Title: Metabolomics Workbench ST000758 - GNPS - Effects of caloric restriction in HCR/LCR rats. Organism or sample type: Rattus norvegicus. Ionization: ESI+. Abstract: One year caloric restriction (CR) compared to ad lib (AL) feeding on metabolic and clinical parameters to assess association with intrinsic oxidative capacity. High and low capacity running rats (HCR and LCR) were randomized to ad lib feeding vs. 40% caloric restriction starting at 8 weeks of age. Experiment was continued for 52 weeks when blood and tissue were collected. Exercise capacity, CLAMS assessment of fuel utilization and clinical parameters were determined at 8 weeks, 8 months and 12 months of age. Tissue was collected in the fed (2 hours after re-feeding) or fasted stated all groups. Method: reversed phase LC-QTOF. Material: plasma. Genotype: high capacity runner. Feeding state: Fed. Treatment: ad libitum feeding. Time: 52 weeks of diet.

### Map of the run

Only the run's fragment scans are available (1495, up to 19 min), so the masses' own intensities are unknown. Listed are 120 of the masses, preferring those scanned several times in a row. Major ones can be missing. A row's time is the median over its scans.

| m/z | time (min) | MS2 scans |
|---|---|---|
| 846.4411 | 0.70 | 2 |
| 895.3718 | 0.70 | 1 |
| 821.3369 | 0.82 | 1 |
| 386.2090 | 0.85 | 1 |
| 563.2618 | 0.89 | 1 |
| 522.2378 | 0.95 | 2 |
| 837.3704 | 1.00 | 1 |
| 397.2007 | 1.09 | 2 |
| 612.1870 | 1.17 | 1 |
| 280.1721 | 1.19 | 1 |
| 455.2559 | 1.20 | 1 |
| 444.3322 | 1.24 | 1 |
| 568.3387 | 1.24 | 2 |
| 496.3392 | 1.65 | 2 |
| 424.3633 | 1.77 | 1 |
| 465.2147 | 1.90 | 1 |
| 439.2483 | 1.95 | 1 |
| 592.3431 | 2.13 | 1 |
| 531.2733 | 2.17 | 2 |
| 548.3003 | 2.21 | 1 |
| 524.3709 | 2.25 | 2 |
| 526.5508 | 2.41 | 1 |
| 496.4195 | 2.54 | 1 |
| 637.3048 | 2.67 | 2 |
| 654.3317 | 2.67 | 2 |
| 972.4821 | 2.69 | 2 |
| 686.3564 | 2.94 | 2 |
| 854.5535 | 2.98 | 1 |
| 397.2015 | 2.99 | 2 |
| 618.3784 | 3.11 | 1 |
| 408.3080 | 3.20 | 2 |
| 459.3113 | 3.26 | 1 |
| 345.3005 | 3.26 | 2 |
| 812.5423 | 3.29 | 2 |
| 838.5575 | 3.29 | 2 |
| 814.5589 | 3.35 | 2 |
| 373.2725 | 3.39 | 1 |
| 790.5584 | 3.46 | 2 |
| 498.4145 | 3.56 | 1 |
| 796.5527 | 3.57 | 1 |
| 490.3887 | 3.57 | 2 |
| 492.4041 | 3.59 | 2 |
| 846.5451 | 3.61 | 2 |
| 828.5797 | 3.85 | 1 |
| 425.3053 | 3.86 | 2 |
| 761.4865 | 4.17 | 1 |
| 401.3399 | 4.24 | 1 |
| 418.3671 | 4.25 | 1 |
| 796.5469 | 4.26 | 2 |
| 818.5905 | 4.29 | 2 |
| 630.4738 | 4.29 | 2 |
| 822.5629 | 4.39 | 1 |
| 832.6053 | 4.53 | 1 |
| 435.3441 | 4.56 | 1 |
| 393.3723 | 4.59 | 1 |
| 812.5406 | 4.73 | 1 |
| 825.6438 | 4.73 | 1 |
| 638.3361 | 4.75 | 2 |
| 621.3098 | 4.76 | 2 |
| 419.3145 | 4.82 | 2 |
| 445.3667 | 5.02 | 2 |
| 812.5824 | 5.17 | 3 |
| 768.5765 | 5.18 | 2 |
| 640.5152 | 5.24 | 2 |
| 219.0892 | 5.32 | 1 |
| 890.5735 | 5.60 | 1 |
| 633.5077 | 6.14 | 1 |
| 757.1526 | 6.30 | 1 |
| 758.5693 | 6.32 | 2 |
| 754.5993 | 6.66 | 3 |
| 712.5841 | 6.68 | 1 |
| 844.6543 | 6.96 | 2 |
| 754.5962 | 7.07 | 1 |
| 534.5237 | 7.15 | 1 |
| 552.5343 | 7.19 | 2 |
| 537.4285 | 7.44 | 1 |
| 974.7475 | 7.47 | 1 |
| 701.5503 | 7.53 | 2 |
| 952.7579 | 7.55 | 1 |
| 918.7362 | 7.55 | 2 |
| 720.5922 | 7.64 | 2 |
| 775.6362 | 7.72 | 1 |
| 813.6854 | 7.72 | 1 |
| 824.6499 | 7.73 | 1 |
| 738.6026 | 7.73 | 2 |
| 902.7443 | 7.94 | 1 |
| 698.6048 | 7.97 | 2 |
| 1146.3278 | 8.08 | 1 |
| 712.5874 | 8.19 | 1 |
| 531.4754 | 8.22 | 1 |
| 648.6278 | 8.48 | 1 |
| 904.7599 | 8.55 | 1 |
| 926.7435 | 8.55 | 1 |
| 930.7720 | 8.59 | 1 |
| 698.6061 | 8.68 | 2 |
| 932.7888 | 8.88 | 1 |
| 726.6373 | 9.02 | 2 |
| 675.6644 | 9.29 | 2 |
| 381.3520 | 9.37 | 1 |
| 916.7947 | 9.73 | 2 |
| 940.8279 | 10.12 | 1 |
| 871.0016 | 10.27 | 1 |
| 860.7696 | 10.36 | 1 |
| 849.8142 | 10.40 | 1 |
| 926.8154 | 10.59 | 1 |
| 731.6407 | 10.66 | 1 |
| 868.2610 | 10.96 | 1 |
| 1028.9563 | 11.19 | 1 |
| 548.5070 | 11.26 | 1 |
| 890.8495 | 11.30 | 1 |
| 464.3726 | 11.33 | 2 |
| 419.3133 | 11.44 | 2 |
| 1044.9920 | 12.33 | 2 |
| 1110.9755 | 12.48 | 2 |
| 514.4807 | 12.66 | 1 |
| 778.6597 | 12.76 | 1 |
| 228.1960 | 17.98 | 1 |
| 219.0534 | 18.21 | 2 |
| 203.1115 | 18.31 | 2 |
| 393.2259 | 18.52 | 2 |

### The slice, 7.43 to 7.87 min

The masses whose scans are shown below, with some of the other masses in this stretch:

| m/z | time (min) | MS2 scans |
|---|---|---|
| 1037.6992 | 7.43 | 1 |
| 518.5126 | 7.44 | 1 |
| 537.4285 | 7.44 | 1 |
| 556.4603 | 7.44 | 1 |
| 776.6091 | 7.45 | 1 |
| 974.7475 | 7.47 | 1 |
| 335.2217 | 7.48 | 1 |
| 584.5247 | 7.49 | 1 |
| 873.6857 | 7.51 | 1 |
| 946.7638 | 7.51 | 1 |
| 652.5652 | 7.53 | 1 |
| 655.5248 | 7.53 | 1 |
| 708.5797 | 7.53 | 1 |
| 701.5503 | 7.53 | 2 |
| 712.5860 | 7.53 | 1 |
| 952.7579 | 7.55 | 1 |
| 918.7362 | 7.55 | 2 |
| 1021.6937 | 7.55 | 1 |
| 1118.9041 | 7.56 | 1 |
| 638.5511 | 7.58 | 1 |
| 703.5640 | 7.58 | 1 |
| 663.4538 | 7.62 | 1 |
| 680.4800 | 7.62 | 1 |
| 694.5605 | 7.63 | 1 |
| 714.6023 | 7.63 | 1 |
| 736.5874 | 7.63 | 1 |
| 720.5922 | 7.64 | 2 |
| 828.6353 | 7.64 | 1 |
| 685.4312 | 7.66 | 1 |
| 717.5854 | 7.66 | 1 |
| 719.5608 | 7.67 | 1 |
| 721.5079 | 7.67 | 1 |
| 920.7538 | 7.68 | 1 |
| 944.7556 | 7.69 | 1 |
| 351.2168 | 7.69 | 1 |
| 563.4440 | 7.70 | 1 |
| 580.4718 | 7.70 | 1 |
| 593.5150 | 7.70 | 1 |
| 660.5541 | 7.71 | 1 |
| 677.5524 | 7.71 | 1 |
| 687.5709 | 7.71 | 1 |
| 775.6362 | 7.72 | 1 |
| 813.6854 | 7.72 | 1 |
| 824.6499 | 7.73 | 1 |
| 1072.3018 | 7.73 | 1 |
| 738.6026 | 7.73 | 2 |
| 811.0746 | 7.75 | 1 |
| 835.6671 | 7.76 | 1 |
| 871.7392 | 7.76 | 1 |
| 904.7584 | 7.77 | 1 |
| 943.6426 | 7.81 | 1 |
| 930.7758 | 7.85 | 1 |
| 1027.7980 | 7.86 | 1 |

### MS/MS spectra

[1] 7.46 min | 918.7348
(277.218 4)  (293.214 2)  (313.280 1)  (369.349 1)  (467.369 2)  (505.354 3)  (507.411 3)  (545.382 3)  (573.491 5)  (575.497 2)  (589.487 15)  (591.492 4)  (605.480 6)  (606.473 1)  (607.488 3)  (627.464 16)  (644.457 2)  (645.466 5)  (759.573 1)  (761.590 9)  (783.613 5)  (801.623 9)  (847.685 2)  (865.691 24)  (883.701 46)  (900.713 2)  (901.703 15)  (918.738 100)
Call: Tentative composition C55H100NO9+.
Assigned peaks: 277.218 C18H29O2+; 467.369 C35H47+; 505.354 C30H49O6+; 545.382 C33H53O6+; 573.491 C37H65O4+; 589.487 C37H65O5+; 605.480 C37H65O6+; 761.590 C46H81O8+ (C9H19NO lost); 801.623 C49H85O8+ (C6H15NO lost); 847.685 C55H91O6+; 865.691 C55H93O7+ (2 H2O + NH3 lost); 883.701 C55H95O8+ (H2O + NH3 lost); 918.738 precursor

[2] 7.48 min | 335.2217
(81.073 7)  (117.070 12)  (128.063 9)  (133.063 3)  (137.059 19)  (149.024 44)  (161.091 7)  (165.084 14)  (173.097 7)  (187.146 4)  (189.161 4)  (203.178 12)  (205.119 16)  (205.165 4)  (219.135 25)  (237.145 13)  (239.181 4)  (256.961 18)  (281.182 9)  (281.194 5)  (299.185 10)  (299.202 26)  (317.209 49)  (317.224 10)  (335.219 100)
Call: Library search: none. No confident formula. Mass differences fit 2 H2O to 299.202. Fragments with one fitting formula: 117.070 C9H9+.

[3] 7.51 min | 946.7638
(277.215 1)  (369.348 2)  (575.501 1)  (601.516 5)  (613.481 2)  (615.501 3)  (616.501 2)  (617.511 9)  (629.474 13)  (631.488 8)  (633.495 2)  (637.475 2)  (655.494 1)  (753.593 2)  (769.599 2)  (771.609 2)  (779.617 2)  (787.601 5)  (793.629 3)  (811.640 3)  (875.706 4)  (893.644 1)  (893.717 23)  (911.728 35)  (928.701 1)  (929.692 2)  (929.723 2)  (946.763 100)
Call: Tentative composition C57H102NO9+. The selected precursor is its M+2 isotope peak.

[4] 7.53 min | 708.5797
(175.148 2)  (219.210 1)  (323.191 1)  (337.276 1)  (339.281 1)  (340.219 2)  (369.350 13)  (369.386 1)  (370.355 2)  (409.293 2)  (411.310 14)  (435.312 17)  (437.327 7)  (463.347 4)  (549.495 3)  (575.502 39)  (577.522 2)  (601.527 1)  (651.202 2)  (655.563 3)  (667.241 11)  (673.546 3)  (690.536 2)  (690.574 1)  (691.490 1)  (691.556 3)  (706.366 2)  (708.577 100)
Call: Likely formula C42H74O7 ([M+NH4]+, ion C42H78NO7+). Confidence 0.91. Class: Glycerolipids.
Assigned peaks: 175.148 C13H19+; 409.293 C24H41O5+; 411.310 C24H43O5+; 435.312 C26H43O5+; 437.327 C26H45O5+; 575.502 C37H67O4+ (C5H11NO3 lost); 577.522 C37H69O4+ (C5H9NO3 lost); 708.577 precursor

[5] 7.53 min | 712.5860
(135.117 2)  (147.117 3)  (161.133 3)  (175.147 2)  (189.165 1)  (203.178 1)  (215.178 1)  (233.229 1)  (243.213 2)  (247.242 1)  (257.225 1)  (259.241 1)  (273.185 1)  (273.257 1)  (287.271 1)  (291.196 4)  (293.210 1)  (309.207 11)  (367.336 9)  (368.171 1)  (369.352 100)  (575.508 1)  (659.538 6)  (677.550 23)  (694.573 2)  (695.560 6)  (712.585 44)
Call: Tentative composition C45H78NO5+. Confidence 0.89. Class: Steroids and steroid derivatives.
Assigned peaks: 291.196 C18H27O3+; 309.207 C18H29O4+; 367.336 C27H43+; 369.352 C27H45+; 659.538 C45H71O3+ (2 H2O + NH3 lost); 677.550 C45H73O4+ (H2O + NH3 lost); 695.560 C45H75O5+ (NH3 lost); 712.585 precursor

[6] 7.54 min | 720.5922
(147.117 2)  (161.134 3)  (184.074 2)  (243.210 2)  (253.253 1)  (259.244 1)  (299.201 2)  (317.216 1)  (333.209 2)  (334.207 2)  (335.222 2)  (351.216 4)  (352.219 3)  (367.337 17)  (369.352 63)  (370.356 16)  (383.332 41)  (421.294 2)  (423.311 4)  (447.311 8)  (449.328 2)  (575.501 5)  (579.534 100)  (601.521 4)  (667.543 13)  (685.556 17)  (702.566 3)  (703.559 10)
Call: [M+NH4]+ of C47H74O4; best candidate, uncertain: CCCCCC(O)C=CC1C(=O)C=CC1CC=CCCCC(=O)OC1CCC2(C)C(=CCC3C2CCC2(C)C(C(C)CCCC(C)C)CCC32)C1. Confidence 0.52.
Assigned peaks: 367.337 C27H43+; 369.352 C27H45+; 383.332 C27H43O+; 579.534 C37H71O4+ (C10H7N lost); 667.543 C47H71O2+ (2 H2O + NH3 lost); 685.556 C47H73O3+ (H2O + NH3 lost)
Structure candidates for C47H74O4 [M+NH4]+, most likely first: 0.52 CCCCCC(O)C=CC1C(=O)C=CC1CC=CCCCC(=O)OC1CCC2(C)C(=CCC3C2CCC2(C)C(C(C)CCCC(C)C)CCC32)C1; 0.48 something else

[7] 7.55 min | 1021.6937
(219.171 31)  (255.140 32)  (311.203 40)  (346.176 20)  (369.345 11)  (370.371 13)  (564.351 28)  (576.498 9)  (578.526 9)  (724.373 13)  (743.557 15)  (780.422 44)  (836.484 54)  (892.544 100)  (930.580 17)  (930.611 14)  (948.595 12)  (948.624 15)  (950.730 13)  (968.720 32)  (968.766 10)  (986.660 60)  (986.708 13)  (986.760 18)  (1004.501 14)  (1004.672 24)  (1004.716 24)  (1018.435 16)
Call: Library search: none. No confident formula. Mass differences fit NH3 to 1004.672, H2O + NH3 to 986.660.

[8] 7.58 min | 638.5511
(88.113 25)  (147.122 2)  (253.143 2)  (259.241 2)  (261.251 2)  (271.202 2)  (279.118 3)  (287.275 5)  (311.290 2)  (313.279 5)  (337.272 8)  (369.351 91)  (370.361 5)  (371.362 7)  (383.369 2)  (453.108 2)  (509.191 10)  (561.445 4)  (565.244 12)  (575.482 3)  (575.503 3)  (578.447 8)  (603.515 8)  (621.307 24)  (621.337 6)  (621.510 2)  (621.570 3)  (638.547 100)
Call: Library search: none. Tentative formulas, best first: C42H72NO3+ 0.47. Fragments with one fitting formula: 88.113 C5H14N+.

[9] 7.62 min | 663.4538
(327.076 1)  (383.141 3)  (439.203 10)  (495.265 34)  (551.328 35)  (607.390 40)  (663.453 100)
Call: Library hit: Tris(2,4-di-tert-butylphenyl)phosphate; C42H63O4P; [M+H]+; CC(C)(C)c1ccc(OP(=O)(Oc2ccc(C(C)(C)C)cc2C(C)(C)C)Oc2ccc(C(C)(C)C)cc2C(C)(C)C)c(C(C)(C)C)c1. Compound class: Organic phosphoric acids and derivatives.
Assigned peaks: 383.141 C22H24O4P+; 439.203 C26H32O4P+; 495.265 C30H40O4P+ (C12H24 lost); 551.328 C34H48O4P+ (C8H16 lost); 607.390 C38H56O4P+ (C4H8 lost); 663.453 precursor

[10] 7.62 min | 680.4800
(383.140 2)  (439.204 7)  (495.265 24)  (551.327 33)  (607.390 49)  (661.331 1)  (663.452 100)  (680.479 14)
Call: Appears at about the same time as scan 9, and together they fit one molecule, C42H63O4P, as [M+H]+ there and [M+NH4]+ here. [M+NH4]+ of C42H63O4P; probably Tris(2,4-di-tert-butylphenyl)phosphate, CC(C)(C)c1ccc(OP(=O)(Oc2ccc(C(C)(C)C)cc2C(C)(C)C)Oc2ccc(C(C)(C)C)cc2C(C)(C)C)c(C(C)(C)C)c1 or a near isomer. Confidence 0.78. Class: Organic phosphoric acids and derivatives.
Assigned peaks: 439.204 C26H32O4P+; 495.265 C30H40O4P+ (C12H27N lost); 551.327 C34H48O4P+ (C8H19N lost); 607.390 C38H56O4P+ (C4H11N lost); 663.452 C42H64O4P+ (NH3 lost); 680.479 precursor
Structure candidates for C42H63O4P [M+NH4]+, most likely first: 0.36 Tris(2,4-di-tert-butylphenyl)phosphate, CC(C)(C)c1ccc(OP(=O)(Oc2ccc(C(C)(C)C)cc2C(C)(C)C)Oc2ccc(C(C)(C)C)cc2C(C)(C)C)c(C(C)(C)C)c1; 0.04 tris(3,5-ditert-butylphenyl) phosphate, CC(C)(C)c1cc(OP(=O)(Oc2cc(C(C)(C)C)cc(C(C)(C)C)c2)Oc2cc(C(C)(C)C)cc(C(C)(C)C)c2)cc(C(C)(C)C)c1; 0.60 something else

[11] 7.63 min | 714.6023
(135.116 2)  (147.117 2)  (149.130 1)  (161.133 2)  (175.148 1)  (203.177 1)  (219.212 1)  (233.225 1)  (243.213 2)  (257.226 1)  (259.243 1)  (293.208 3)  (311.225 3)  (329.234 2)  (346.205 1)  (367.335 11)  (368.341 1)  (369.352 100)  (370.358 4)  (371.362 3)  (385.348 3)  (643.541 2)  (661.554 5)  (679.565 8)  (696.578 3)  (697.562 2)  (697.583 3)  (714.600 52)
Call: Tentatively the lipid CE 18:2;O3 (C45H76O5, [M+NH4]+). Confidence 0.54.
Assigned peaks: 367.335 C27H43+; 369.352 C27H45+; 661.554 C45H73O3+ (2 H2O + NH3 lost); 679.565 C45H75O4+ (H2O + NH3 lost); 714.600 precursor

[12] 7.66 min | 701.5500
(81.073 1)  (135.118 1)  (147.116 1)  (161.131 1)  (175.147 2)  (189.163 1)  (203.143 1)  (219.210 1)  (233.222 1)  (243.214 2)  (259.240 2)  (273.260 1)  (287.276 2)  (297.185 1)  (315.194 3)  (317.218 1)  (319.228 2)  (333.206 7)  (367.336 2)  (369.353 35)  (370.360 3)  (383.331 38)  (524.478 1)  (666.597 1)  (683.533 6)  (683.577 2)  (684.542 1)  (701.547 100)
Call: Tentative composition C47H73O4+. Confidence 0.83. Class: Steroids and steroid derivatives. A better scan would help confirm this.
Assigned peaks: 319.228 C20H31O3+; 333.206 C20H29O4+; 367.336 C27H43+; 369.353 C27H45+; 383.331 C27H43O+; 701.547 precursor

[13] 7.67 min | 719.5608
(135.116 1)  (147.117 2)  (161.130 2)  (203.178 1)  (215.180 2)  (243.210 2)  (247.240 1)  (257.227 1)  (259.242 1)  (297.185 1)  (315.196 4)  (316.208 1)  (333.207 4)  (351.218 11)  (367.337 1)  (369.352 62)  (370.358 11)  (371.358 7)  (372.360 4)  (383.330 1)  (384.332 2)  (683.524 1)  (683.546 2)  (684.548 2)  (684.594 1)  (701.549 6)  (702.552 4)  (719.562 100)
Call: Tentatively the lipid CE 20:5;O3 (C47H74O5, [M+H]+). Confidence 0.54.
Assigned peaks: 315.196 C20H27O3+; 333.207 C20H29O4+; 351.218 C20H31O5+; 369.352 C27H45+; 701.549 C47H73O4+ (H2O lost); 719.562 precursor

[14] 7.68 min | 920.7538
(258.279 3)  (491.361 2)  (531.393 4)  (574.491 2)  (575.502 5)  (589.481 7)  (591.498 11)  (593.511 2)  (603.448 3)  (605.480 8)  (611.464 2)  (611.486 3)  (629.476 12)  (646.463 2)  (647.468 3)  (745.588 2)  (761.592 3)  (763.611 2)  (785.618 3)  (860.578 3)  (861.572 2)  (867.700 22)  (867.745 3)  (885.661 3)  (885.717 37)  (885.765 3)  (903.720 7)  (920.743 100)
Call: Tentative composition C55H102NO9+.
Assigned peaks: 258.279 C16H36NO+; 531.393 C32H53NO5+•; 575.502 C37H67O4+; 589.481 C37H65O5+; 591.498 C37H67O5+; 603.448 C33H63O9+; 605.480 C37H65O6+; 611.486 C36H67O7+; 761.592 C46H81O8+ (C9H21NO lost); 763.611 C46H83O8+ (C9H19NO lost); 885.717 C55H97O8+ (H2O + NH3 lost)

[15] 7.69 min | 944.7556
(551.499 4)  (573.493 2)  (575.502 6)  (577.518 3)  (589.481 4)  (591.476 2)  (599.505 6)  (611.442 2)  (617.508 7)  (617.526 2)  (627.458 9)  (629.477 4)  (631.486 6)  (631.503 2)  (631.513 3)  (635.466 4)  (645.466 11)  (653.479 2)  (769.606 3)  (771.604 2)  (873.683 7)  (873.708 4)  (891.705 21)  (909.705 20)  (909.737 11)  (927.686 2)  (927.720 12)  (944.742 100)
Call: Tentative composition C57H102NO9+. A better scan would help confirm this.

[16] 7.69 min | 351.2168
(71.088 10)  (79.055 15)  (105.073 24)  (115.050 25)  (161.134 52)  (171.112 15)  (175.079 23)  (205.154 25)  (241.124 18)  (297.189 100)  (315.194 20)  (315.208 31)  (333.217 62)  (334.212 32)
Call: The ion is C20H31O5+. May be an in-source fragment.

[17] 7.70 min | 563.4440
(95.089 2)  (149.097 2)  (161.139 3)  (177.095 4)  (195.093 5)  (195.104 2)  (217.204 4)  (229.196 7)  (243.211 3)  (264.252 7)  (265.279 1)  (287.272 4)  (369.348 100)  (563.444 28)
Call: The ion is C38H59O3+. This ion alone may not settle the call.

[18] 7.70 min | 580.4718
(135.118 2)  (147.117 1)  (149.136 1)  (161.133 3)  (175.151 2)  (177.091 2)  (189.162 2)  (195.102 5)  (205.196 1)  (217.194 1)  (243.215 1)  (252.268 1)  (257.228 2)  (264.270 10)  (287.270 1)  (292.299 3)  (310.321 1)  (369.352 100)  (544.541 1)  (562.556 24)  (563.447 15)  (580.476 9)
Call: The ion is C38H62NO3+. Confidence 1.00. Class: Steroids and steroid derivatives.
Assigned peaks: 195.102 C11H15O3+; 264.270 C18H34N+; 369.352 C27H45+; 563.447 C38H59O3+ (NH3 lost); 580.476 precursor

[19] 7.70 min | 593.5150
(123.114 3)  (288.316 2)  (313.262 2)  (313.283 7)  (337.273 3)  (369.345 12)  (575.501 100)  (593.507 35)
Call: Tentative composition C37H69O5+.
Assigned peaks: 575.501 C37H67O4+ (H2O lost)

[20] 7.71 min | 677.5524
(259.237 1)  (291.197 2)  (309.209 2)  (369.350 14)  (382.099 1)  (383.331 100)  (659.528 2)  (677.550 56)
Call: Tentative composition C45H73O4+. Confidence 0.66. Class: Steroids and steroid derivatives.
Assigned peaks: 369.350 C27H45+; 383.331 C27H43O+; 677.550 precursor

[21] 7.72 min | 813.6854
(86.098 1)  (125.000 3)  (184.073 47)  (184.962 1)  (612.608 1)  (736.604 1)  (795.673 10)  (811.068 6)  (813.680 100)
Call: Level 3: SM 42:2;O2 | C47H93N2O6P | [M+H]+.
Assigned peaks: 125.000 C2H6O4P+; 184.073 C5H15NO4P+; 795.673 C47H92N2O5P+ (H2O lost); 813.680 precursor

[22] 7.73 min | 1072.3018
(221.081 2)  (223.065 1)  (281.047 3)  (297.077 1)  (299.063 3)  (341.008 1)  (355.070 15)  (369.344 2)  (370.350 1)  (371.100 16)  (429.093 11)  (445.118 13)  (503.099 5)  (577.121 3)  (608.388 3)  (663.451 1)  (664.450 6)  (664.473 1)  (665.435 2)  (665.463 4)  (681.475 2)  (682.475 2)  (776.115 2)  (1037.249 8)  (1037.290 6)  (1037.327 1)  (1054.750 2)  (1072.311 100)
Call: Likely siloxane background ion. A better scan would help confirm this. Confidence 0.93.

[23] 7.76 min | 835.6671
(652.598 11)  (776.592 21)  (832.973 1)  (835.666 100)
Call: Elutes with scan 21, and the two masses fit one molecule, C47H93N2O6P, as [M+H]+ there and [M+Na]+ here. Probably SM 42:2;O2, C47H93N2O6P, as [M+Na]+. Confidence 0.82.
Assigned peaks: 776.592 C44H84NNaO6P+ (C3H9N lost); 835.666 precursor

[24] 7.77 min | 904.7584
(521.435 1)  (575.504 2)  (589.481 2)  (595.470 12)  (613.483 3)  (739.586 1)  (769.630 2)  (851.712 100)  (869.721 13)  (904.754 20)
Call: Tentative composition C55H102NO8+.
Assigned peaks: 851.712 C55H95O6+ (2 H2O + NH3 lost); 869.721 C55H97O7+ (H2O + NH3 lost); 904.754 precursor

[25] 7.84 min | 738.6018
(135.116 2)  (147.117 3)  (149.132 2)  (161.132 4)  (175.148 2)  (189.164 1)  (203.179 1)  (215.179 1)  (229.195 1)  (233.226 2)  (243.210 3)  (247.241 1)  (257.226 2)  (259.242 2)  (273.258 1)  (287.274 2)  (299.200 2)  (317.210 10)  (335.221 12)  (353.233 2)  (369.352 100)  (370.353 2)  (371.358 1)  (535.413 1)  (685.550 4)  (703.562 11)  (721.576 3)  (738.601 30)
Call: [M+NH4]+ of C47H76O5; a weak lead is CCCCCC(O)C=CC1C(O)CC(=O)C1CC=CCCCC(=O)OC1CCC2(C)C(=CCC3C2CCC2(C)C(C(C)CCCC(C)C)CCC32)C1 or something close to it. Confidence 0.51. Class: Steroids and steroid derivatives.
Assigned peaks: 317.210 C20H29O3+; 335.221 C20H31O4+; 369.352 C27H45+; 738.601 precursor
Structure candidates for C47H76O5 [M+NH4]+, most likely first: 0.30 CCCCCC(O)C=CC1C(O)CC(=O)C1CC=CCCCC(=O)OC1CCC2(C)C(=CCC3C2CCC2(C)C(C(C)CCCC(C)C)CCC32)C1; 0.70 something else

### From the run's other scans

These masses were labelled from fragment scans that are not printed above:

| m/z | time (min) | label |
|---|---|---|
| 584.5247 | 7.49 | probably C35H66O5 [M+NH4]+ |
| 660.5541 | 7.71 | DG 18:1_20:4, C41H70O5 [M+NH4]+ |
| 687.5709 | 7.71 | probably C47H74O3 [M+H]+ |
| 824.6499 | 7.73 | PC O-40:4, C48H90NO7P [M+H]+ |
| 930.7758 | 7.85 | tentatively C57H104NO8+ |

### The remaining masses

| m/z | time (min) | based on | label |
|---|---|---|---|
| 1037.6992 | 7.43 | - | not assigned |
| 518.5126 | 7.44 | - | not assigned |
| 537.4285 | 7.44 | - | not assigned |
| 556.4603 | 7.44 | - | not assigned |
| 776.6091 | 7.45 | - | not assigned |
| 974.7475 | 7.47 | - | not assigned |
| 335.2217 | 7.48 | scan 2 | not assigned |
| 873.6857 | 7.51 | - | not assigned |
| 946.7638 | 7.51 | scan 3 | perhaps an isotope peak of C57H102NO9+ |
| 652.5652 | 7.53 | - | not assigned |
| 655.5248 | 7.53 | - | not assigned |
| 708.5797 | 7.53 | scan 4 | probably C42H74O7 [M+NH4]+ |
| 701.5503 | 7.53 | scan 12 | tentatively C47H73O4+ |
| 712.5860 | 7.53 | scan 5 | tentatively C45H78NO5+ |
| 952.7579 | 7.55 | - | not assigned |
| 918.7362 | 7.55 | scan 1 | tentatively C55H100NO9+ |
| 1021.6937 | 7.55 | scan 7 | not assigned |
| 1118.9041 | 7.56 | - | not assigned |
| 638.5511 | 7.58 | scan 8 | not assigned |
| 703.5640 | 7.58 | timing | probably [M+H]+ of the molecule that gives 720.5922 (C47H74O4) |
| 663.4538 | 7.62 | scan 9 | putatively Tris(2,4-di-tert-butylphenyl)phosphate, C42H63O4P [M+H]+, usually a lab contaminant |
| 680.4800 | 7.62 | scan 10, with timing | probably [M+NH4]+ of the molecule that gives 663.4538 (putatively Tris(2,4-di-tert-butylphenyl)phosphate), usually a lab contaminant |
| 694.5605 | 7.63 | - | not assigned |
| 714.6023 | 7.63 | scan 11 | tentatively CE 18:2;O3, C45H76O5 [M+NH4]+ |
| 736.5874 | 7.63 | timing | probably [M+NH4]+ of the molecule that gives 719.5608 (tentatively CE 20:5;O3) |
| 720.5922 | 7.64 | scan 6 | tentatively CCCCCC(O)C=CC1C(=O)C=CC1CC=CCCCC(=O)OC1CCC2(C)C(=CCC3C2CCC2(C)C(C(C)CCCC(C)C)CCC32)C1, C47H74O4 [M+NH4]+ |
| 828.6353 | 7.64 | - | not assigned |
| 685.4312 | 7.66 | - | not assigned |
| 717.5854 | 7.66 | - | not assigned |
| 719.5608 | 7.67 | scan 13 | tentatively CE 20:5;O3, C47H74O5 [M+H]+ |
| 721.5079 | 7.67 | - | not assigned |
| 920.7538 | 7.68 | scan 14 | tentatively C55H102NO9+ |
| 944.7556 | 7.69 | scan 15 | tentatively C57H102NO9+ |
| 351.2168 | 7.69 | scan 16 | probably C20H31O5+ |
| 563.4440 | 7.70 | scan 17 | probably C38H59O3+ |
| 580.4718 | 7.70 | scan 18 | C38H62NO3+ |
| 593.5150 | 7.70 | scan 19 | tentatively C37H69O5+ |
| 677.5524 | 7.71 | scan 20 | tentatively C45H73O4+ |
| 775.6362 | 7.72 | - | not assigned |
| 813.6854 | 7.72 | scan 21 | SM 42:2;O2, C47H93N2O6P [M+H]+ |
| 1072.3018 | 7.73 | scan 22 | probably a siloxane background ion |
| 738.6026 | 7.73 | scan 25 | tentatively CCCCCC(O)C=CC1C(O)CC(=O)C1CC=CCCCC(=O)OC1CCC2(C)C(=CCC3C2CCC2(C)C(C(C)CCCC(C)C)CCC32)C1 or an isomer, C47H76O5 [M+NH4]+ |
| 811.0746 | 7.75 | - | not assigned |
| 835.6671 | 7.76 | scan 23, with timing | probably [M+Na]+ of the molecule that gives 813.6854 (SM 42:2;O2) |
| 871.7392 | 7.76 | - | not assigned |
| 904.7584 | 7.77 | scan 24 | tentatively C55H102NO8+ |
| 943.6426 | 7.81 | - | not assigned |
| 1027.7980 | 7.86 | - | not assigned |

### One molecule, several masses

- At 7.62 min, 2 masses probably come from one molecule, putatively Tris(2,4-di-tert-butylphenyl)phosphate (C42H63O4P), usually a lab contaminant: 663.4538 [M+H]+ and 680.4800 [M+NH4]+.
- At 7.64 min, 2 masses probably come from one molecule, tentatively CCCCCC(O)C=CC1C(=O)C=CC1CC=CCCCC(=O)OC1CCC2(C)C(=CCC3C2CCC2(C)C(C(C)CCCC(C)C)CCC32)C1 (C47H74O4): 720.5922 [M+NH4]+ and 703.5640 [M+H]+.
- At 7.67 min, 2 masses probably come from one molecule, tentatively CE 20:5;O3 (C47H74O5): 719.5608 [M+H]+ and 736.5874 [M+NH4]+.
- At 7.72 min, 2 masses probably come from one molecule, SM 42:2;O2 (C47H93N2O6P): 813.6854 [M+H]+ and 835.6671 [M+Na]+.